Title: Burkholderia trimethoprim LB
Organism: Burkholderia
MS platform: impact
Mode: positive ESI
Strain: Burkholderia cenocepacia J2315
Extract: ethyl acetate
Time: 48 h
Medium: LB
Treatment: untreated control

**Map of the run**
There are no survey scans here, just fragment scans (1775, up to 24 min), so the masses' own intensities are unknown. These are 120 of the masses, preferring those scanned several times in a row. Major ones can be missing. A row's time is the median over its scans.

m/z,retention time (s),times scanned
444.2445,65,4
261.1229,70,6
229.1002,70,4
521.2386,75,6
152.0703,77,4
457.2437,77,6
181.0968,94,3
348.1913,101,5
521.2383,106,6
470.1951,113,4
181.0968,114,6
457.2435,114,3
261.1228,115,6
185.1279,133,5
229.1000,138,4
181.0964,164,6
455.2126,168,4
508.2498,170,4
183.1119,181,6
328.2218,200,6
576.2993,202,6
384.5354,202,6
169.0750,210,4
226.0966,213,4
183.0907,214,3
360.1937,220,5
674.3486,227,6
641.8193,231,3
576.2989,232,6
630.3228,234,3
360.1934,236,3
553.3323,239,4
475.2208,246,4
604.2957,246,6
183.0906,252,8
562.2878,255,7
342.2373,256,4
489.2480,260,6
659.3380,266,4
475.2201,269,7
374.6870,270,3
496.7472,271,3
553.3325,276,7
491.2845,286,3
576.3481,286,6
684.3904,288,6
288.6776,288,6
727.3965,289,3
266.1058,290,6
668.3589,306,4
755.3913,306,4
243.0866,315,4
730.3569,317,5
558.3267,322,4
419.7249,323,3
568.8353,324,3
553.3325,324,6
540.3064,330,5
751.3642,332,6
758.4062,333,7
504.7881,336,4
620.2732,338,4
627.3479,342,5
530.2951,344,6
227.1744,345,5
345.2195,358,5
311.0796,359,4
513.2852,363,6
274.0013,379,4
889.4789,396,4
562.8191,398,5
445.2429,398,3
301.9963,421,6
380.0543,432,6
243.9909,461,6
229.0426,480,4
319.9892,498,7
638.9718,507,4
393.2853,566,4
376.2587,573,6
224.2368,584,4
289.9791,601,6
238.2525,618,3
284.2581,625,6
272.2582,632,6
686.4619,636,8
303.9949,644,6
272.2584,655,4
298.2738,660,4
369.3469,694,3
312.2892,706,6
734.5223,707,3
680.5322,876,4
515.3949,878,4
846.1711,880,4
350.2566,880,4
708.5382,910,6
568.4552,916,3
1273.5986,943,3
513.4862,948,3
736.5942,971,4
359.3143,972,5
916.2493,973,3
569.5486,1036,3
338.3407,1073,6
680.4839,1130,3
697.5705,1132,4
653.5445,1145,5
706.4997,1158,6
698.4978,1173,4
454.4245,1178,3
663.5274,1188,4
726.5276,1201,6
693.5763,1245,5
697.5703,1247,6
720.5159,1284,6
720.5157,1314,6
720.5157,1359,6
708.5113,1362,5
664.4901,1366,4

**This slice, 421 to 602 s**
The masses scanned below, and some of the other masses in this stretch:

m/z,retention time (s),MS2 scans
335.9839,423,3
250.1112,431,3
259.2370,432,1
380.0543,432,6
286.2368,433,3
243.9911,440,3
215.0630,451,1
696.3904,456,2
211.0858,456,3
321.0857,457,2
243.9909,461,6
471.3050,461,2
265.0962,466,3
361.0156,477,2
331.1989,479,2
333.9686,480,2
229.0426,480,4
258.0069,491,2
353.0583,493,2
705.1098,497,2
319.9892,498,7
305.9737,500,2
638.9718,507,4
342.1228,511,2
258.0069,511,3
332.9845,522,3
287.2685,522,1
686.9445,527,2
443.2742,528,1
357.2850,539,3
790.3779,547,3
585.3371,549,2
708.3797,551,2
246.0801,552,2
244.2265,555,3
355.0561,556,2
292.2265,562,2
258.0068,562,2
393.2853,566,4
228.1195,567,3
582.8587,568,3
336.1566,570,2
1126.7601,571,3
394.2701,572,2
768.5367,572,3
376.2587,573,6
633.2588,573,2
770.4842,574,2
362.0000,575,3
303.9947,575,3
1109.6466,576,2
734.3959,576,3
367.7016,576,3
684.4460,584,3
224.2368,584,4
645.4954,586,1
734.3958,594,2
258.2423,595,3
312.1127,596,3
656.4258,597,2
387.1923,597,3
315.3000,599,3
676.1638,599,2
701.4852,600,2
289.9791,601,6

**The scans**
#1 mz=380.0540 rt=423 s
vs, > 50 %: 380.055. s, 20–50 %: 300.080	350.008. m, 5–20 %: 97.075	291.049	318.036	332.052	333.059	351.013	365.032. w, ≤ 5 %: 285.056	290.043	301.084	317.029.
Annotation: Likely iron adduct ion: FeC16H20O7+. Estimated probability 0.61.

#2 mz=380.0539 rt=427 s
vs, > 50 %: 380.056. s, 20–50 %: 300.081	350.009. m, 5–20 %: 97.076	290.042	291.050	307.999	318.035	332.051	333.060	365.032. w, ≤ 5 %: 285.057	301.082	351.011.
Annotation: Likely iron adduct ion: FeC16H20O7+. Estimated probability 0.61.

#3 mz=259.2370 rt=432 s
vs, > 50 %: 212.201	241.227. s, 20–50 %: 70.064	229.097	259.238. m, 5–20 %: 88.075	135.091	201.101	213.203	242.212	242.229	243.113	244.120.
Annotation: Likely formula C14H30N2O2 ([M+H]+, ion C14H31N2O2+). Estimated probability 0.88.
Annotated peaks: 259.238 = precursor; 242.212 = C14H28NO2+ loss of NH3; 241.227 = C14H29N2O+ loss of H2O; 212.201 = C13H26NO+ loss of CH5NO; 88.075 = C4H10NO+ loss of C10H21NO; 70.064 = C4H8N+ loss of C10H23NO2

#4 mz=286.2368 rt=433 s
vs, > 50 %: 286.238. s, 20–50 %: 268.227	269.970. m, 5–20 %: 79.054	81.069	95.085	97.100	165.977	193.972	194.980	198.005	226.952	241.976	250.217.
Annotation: Likely formula C16H31NO3 ([M+H]+, ion C16H32NO3+).

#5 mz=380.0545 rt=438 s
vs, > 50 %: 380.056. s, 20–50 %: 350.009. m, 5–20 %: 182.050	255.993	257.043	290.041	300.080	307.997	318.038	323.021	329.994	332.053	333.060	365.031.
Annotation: Likely iron adduct ion: FeC16H20O7+. Estimated probability 0.57.

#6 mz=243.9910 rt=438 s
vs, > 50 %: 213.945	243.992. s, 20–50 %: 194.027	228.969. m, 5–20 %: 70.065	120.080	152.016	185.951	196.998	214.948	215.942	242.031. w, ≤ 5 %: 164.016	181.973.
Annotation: Composition C9H10NOS3+; not identified further. This scan alone may not settle the call.

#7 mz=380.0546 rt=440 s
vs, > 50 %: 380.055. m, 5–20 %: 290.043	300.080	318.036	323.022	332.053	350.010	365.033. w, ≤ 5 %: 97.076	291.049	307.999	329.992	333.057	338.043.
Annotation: Likely iron adduct ion: FeC16H20O7+. Estimated probability 0.61.

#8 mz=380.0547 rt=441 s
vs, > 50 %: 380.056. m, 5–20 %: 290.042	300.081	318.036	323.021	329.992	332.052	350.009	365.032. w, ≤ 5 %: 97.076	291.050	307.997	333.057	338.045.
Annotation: Likely iron adduct ion: FeC16H20O7+. Estimated probability 0.57.

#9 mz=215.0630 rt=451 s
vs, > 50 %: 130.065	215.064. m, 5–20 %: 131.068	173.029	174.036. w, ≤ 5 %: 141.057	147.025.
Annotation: [M+H]+ of C12H10N2S; best candidate, uncertain: 4-(1H-indol-3-yl)-2-methyl-1,3-thiazole, Cc1nc(-c2c[nH]c3ccccc23)cs1. Estimated probability 0.56. Class: Indoles and derivatives.
Ranked candidates for C12H10N2S [M+H]+: 56% 4-(1H-indol-3-yl)-2-methyl-1,3-thiazole, Cc1nc(-c2c[nH]c3ccccc23)cs1; 44% something else
Annotated peaks: 215.064 = precursor; 174.036 = C10H8NS+ loss of C2H3N; 147.025 = C9H7S+ loss of C3H4N2; 130.065 = C9H8N+ loss of C3H3NS

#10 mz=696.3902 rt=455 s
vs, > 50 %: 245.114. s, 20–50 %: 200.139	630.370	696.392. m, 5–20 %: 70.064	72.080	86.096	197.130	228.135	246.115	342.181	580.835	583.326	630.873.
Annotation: Likely formula C32H53N7O10 ([M+H]+, ion C32H54N7O10+). This scan alone may not settle the call. Estimated probability 0.73.
Annotated peaks: 696.392 = precursor; 630.370 = C29H52N5O10+ loss of C3H2N2; 200.139 = C9H18N3O2+; 86.096 = C5H12N+; 72.080 = C4H10N+; 70.064 = C4H8N+

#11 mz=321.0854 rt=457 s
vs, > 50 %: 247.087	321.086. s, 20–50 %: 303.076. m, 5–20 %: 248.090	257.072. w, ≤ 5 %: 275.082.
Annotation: Likely formula C18H12N2O4 ([M+H]+, ion C18H13N2O4+). Estimated probability 0.73.
Annotated peaks: 321.086 = precursor; 303.076 = C18H11N2O3+ loss of H2O; 275.082 = C17H11N2O2+ loss of CH2O2; 257.072 = C17H9N2O+ loss of CH2O2 + H2O; 247.087 = C16H11N2O+ loss of C2H2O3

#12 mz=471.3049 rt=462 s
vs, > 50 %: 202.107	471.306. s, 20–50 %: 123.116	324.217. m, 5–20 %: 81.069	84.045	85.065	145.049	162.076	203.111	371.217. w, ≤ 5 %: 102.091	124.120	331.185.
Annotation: Best ion formula, uncertain: C24H43N2O7+. Estimated probability 0.78.
Annotated peaks: 471.306 = precursor; 371.217 = C18H31N2O6+ loss of C6H12O; 331.185 = C15H27N2O6+ loss of C9H16O; 324.217 = C18H30NO4+ loss of C6H13NO3; 202.107 = C9H16NO4+; 162.076 = C6H12NO4+; 145.049 = C6H9O4+; 123.116 = C9H15+; 102.091 = C5H12NO+; 85.065 = C5H9O+; 84.045 = C4H6NO+; 81.069 = C6H9+

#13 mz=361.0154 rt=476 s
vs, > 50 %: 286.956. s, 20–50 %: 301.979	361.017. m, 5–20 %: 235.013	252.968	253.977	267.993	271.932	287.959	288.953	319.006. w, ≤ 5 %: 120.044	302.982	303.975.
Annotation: Likely inorganic or metal-containing ion. Estimated probability 0.80.

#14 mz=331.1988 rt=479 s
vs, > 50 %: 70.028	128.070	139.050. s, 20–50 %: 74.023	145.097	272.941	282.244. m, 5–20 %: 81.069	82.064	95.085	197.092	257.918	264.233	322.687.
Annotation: Fragments with one fitting formula: 95.085 C7H11+, 82.064 C5H8N+, 81.069 C6H9+, 74.023 C2H4NO2+, 70.028 C3H4NO+. Formula: undetermined. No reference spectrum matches.

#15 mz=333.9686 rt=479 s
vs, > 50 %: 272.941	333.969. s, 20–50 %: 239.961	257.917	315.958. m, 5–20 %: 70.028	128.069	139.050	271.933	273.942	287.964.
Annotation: Likely inorganic or metal-containing ion. Estimated probability 0.80.

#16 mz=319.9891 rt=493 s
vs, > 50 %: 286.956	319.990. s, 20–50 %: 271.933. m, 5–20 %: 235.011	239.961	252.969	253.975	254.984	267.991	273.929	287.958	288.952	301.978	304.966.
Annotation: Likely inorganic or metal-containing ion. Estimated probability 0.80.

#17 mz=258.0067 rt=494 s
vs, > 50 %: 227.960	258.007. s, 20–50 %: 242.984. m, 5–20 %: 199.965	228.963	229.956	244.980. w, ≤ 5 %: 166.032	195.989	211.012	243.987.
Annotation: Likely formula C10H11NOS3 ([M+H]+, ion C10H12NOS3+). Estimated probability 0.97. Class: Benzothiazoles.
Ranked candidates for C10H11NOS3 [M+H]+: 9% CSc1cc(O)c(SC)c2sc(C)nc12 (in silico); 9% COc1cc(SC)c2nc(SC)sc2c1 (in silico); 82% something else
Annotated peaks: 258.007 = precursor; 242.984 = C9H9NOS3+•; 227.960 = C8H6NOS3+ loss of C2H6; 199.965 = C7H6NS3+ loss of C3H6O; 195.989 = C8H6NOS2+ loss of C2H6S

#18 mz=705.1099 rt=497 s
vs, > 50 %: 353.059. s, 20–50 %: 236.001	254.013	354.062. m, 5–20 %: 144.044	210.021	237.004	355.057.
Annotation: Likely formula C18H12N2O4S ([2M+H]+, ion C36H25N4O8S2+). This ion alone may not settle the call. Estimated probability 0.77.
Annotated peaks: 210.021 = C9H8NO3S+; 144.044 = C9H6NO+

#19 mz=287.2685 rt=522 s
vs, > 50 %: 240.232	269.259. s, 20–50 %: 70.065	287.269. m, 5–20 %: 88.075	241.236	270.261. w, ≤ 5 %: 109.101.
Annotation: Likely formula C16H34N2O2 ([M+H]+, ion C16H35N2O2+). Estimated probability 0.93.
Ranked candidates for C16H34N2O2 [M+H]+: 11% N-[3-[hydroxy(methyl)amino]propyl]dodecanamide, CCCCCCCCCCCC(=O)NCCCN(C)O; 89% something else
Annotated peaks: 287.269 = precursor; 269.259 = C16H33N2O+ loss of H2O; 240.232 = C15H30NO+ loss of CH5NO; 88.075 = C4H10NO+ loss of C12H25NO; 70.065 = C4H8N+

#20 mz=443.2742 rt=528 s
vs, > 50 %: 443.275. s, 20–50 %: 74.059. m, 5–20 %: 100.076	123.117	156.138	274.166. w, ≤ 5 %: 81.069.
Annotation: Likely formula C22H38N2O7 ([M+H]+, ion C22H39N2O7+). Estimated probability 0.77.
Annotated peaks: 443.275 = precursor; 156.138 = C9H18NO+; 123.117 = C9H15+; 100.076 = C5H10NO+; 81.069 = C6H9+; 74.059 = C3H8NO+

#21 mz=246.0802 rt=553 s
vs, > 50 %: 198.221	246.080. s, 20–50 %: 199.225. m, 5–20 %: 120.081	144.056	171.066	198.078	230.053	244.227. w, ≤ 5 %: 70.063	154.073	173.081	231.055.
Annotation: Mass differences fit CH4S to 198.078. Fragments with one fitting formula: 120.081 C8H10N+. Formula: undetermined. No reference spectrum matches.

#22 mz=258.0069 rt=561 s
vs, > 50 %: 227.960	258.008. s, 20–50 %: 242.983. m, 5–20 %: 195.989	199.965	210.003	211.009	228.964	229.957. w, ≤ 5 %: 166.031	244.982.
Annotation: Likely formula C10H11NOS3 ([M+H]+, ion C10H12NOS3+). Estimated probability 0.97. Class: Benzothiazoles.
Ranked candidates for C10H11NOS3 [M+H]+: 9% CSc1cc(O)c(SC)c2sc(C)nc12 (in silico); 9% COc1cc(SC)c2nc(SC)sc2c1 (in silico); 82% something else
Annotated peaks: 258.008 = precursor; 242.983 = C9H9NOS3+•; 227.960 = C8H6NOS3+ loss of C2H6; 210.003 = C9H8NOS2+ loss of CH4S; 199.965 = C7H6NS3+ loss of C3H6O; 195.989 = C8H6NOS2+ loss of C2H6S; 166.031 = C8H8NOS+ loss of C2H4S2

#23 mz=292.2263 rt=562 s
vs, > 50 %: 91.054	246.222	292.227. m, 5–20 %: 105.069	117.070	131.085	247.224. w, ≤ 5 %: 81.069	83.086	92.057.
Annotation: Likely formula C18H29NO2 ([M+H]+, ion C18H30NO2+). Estimated probability 1.00.
Ranked candidates for C18H29NO2 [M+H]+: 20% NC(CCCCCCCCCCc1ccccc1)C(=O)O (in silico); 80% something else
Annotated peaks: 292.227 = precursor; 246.222 = C17H28N+ loss of CH2O2; 131.085 = C10H11+ loss of C8H19NO2; 117.070 = C9H9+ loss of C9H21NO2; 105.069 = C8H9+ loss of C10H21NO2; 91.054 = C7H7+

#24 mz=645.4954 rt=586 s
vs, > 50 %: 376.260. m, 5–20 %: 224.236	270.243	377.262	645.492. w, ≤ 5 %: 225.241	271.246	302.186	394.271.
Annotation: Formula candidates: C35H70N2O6P+, score 0.44. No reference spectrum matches.

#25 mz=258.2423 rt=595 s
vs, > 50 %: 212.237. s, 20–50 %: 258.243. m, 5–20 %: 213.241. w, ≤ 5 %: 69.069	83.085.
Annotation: Likely formula C15H31NO2 ([M+H]+, ion C15H32NO2+). Estimated probability 1.00.
Ranked candidates for C15H31NO2 [M+H]+: 26% 2-aminopentadecanoic acid, CCCCCCCCCCCCCC(N)C(=O)O; 74% something else
Annotated peaks: 258.243 = precursor; 212.237 = C14H30N+ loss of CH2O2

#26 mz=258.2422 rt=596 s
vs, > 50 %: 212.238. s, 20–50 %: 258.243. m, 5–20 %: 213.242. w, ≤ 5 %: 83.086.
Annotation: Likely formula C15H31NO2 ([M+H]+, ion C15H32NO2+). Estimated probability 1.00.
Ranked candidates for C15H31NO2 [M+H]+: 26% 2-aminopentadecanoic acid, CCCCCCCCCCCCCC(N)C(=O)O; 74% something else
Annotated peaks: 258.243 = precursor; 212.238 = C14H30N+ loss of CH2O2

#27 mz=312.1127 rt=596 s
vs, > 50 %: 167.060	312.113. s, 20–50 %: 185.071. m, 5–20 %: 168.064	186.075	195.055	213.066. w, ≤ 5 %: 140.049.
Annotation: Likely formula C20H13N3O ([M+H]+, ion C20H14N3O+). Estimated probability 0.99.
Ranked candidates for C20H13N3O [M+H]+: 50% (1H-Indol-3-yl)(9H-pyrido[3,4-b]indol-1-yl)methanone, O=C(c1c[nH]c2ccccc12)c1nccc2c1[nH]c1ccccc12; 12% Marinoquinoline F, O=C(c1c[nH]c2ccccc12)c1nc2ccccc2c2cc[nH]c12; 38% something else
Annotated peaks: 312.113 = precursor; 195.055 = C12H7N2O+ loss of C8H7N; 185.071 = C11H9N2O+ loss of C9H5N; 167.060 = C11H7N2+ loss of C9H7NO

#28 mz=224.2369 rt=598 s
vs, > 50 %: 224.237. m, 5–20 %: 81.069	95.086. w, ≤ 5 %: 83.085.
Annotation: Composition C15H30N+; not identified further. Estimated probability 0.99.
Annotated peaks: 224.237 = precursor; 95.086 = C7H11+ loss of C8H19N; 83.085 = C6H11+ loss of C9H19N; 81.069 = C6H9+ loss of C9H21N

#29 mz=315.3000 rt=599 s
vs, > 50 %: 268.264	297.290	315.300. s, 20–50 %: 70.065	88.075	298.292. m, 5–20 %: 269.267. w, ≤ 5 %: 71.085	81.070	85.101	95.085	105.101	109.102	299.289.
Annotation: Composition C18H39N2O2+; not identified further. Estimated probability 0.98.
Annotated peaks: 315.300 = precursor; 297.290 = C18H37N2O+ loss of H2O; 268.264 = C17H34NO+ loss of CH5NO; 95.085 = C7H11+; 88.075 = C4H10NO+; 70.065 = C4H8N+

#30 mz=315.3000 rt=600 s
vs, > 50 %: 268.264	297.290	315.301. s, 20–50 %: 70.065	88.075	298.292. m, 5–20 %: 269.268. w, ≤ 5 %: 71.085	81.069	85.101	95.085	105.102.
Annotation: Composition C18H39N2O2+; not identified further. Estimated probability 0.98.
Annotated peaks: 315.301 = precursor; 297.290 = C18H37N2O+ loss of H2O; 268.264 = C17H34NO+ loss of CH5NO; 95.085 = C7H11+; 88.075 = C4H10NO+; 70.065 = C4H8N+

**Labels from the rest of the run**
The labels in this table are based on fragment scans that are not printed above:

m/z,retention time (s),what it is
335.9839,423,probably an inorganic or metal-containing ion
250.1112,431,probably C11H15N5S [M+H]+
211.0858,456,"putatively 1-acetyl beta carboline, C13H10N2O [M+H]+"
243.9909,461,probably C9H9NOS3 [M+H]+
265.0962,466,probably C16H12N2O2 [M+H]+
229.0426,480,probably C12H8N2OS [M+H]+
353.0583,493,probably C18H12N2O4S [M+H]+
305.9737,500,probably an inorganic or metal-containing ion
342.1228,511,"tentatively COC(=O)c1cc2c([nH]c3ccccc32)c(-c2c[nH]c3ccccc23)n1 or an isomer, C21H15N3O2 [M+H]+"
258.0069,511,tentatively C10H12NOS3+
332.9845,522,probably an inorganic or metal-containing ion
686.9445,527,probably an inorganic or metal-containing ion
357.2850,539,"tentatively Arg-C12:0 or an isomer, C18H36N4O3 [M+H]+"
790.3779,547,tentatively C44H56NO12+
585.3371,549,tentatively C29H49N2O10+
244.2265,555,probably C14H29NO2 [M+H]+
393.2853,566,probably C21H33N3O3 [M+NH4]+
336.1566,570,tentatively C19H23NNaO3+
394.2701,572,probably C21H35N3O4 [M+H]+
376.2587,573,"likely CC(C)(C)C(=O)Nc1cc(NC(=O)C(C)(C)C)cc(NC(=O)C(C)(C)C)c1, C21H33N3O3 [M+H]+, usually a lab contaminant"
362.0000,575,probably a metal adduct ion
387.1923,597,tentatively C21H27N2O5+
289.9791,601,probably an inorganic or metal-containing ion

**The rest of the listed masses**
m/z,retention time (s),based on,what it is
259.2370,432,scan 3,probably C14H30N2O2 [M+H]+
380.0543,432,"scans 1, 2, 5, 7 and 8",probably an iron adduct ion
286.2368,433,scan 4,probably C16H31NO3 [M+H]+
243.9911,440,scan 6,probably C9H10NOS3+
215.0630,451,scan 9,"tentatively 4-(1H-indol-3-yl)-2-methyl-1,3-thiazole, C12H10N2S [M+H]+"
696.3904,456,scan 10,probably C32H53N7O10 [M+H]+
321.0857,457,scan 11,probably C18H12N2O4 [M+H]+
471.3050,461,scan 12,tentatively C24H43N2O7+
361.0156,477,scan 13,probably an inorganic or metal-containing ion
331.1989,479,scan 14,no label
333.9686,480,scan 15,probably an inorganic or metal-containing ion
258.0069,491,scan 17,probably C10H11NOS3 [M+H]+
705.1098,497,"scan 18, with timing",probably [2M+H]+ of the molecule that gives 353.0583 (C18H12N2O4S)
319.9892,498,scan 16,probably an inorganic or metal-containing ion
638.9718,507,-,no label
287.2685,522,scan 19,probably C16H34N2O2 [M+H]+
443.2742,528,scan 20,probably C22H38N2O7 [M+H]+
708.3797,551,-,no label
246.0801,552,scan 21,no label
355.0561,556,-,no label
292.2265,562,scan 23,probably C18H29NO2 [M+H]+
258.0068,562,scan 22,probably C10H11NOS3 [M+H]+
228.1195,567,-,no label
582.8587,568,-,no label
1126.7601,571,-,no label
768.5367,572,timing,"probably [2M+NH4]+ of the molecule that gives 376.2587 (C21H33N3O3), usually a lab contaminant"
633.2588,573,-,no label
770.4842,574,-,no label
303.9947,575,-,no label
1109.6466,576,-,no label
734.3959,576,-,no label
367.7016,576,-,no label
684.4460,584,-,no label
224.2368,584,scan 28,C15H30N+
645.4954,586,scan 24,no label
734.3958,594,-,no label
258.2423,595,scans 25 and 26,probably C15H31NO2 [M+H]+
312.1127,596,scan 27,probably C20H13N3O [M+H]+
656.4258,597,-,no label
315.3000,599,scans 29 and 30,C18H39N2O2+
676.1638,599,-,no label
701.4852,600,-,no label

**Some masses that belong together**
- At 493 s, 2 masses probably come from one molecule, C18H12N2O4S: 353.0583 [M+H]+ and 705.1098 [2M+H]+.
- At 573 s, 2 masses probably come from one molecule, likely CC(C)(C)C(=O)Nc1cc(NC(=O)C(C)(C)C)cc(NC(=O)C(C)(C)C)c1 (C21H33N3O3), usually a lab contaminant: 376.2587 [M+H]+ and 768.5367 [2M+NH4]+.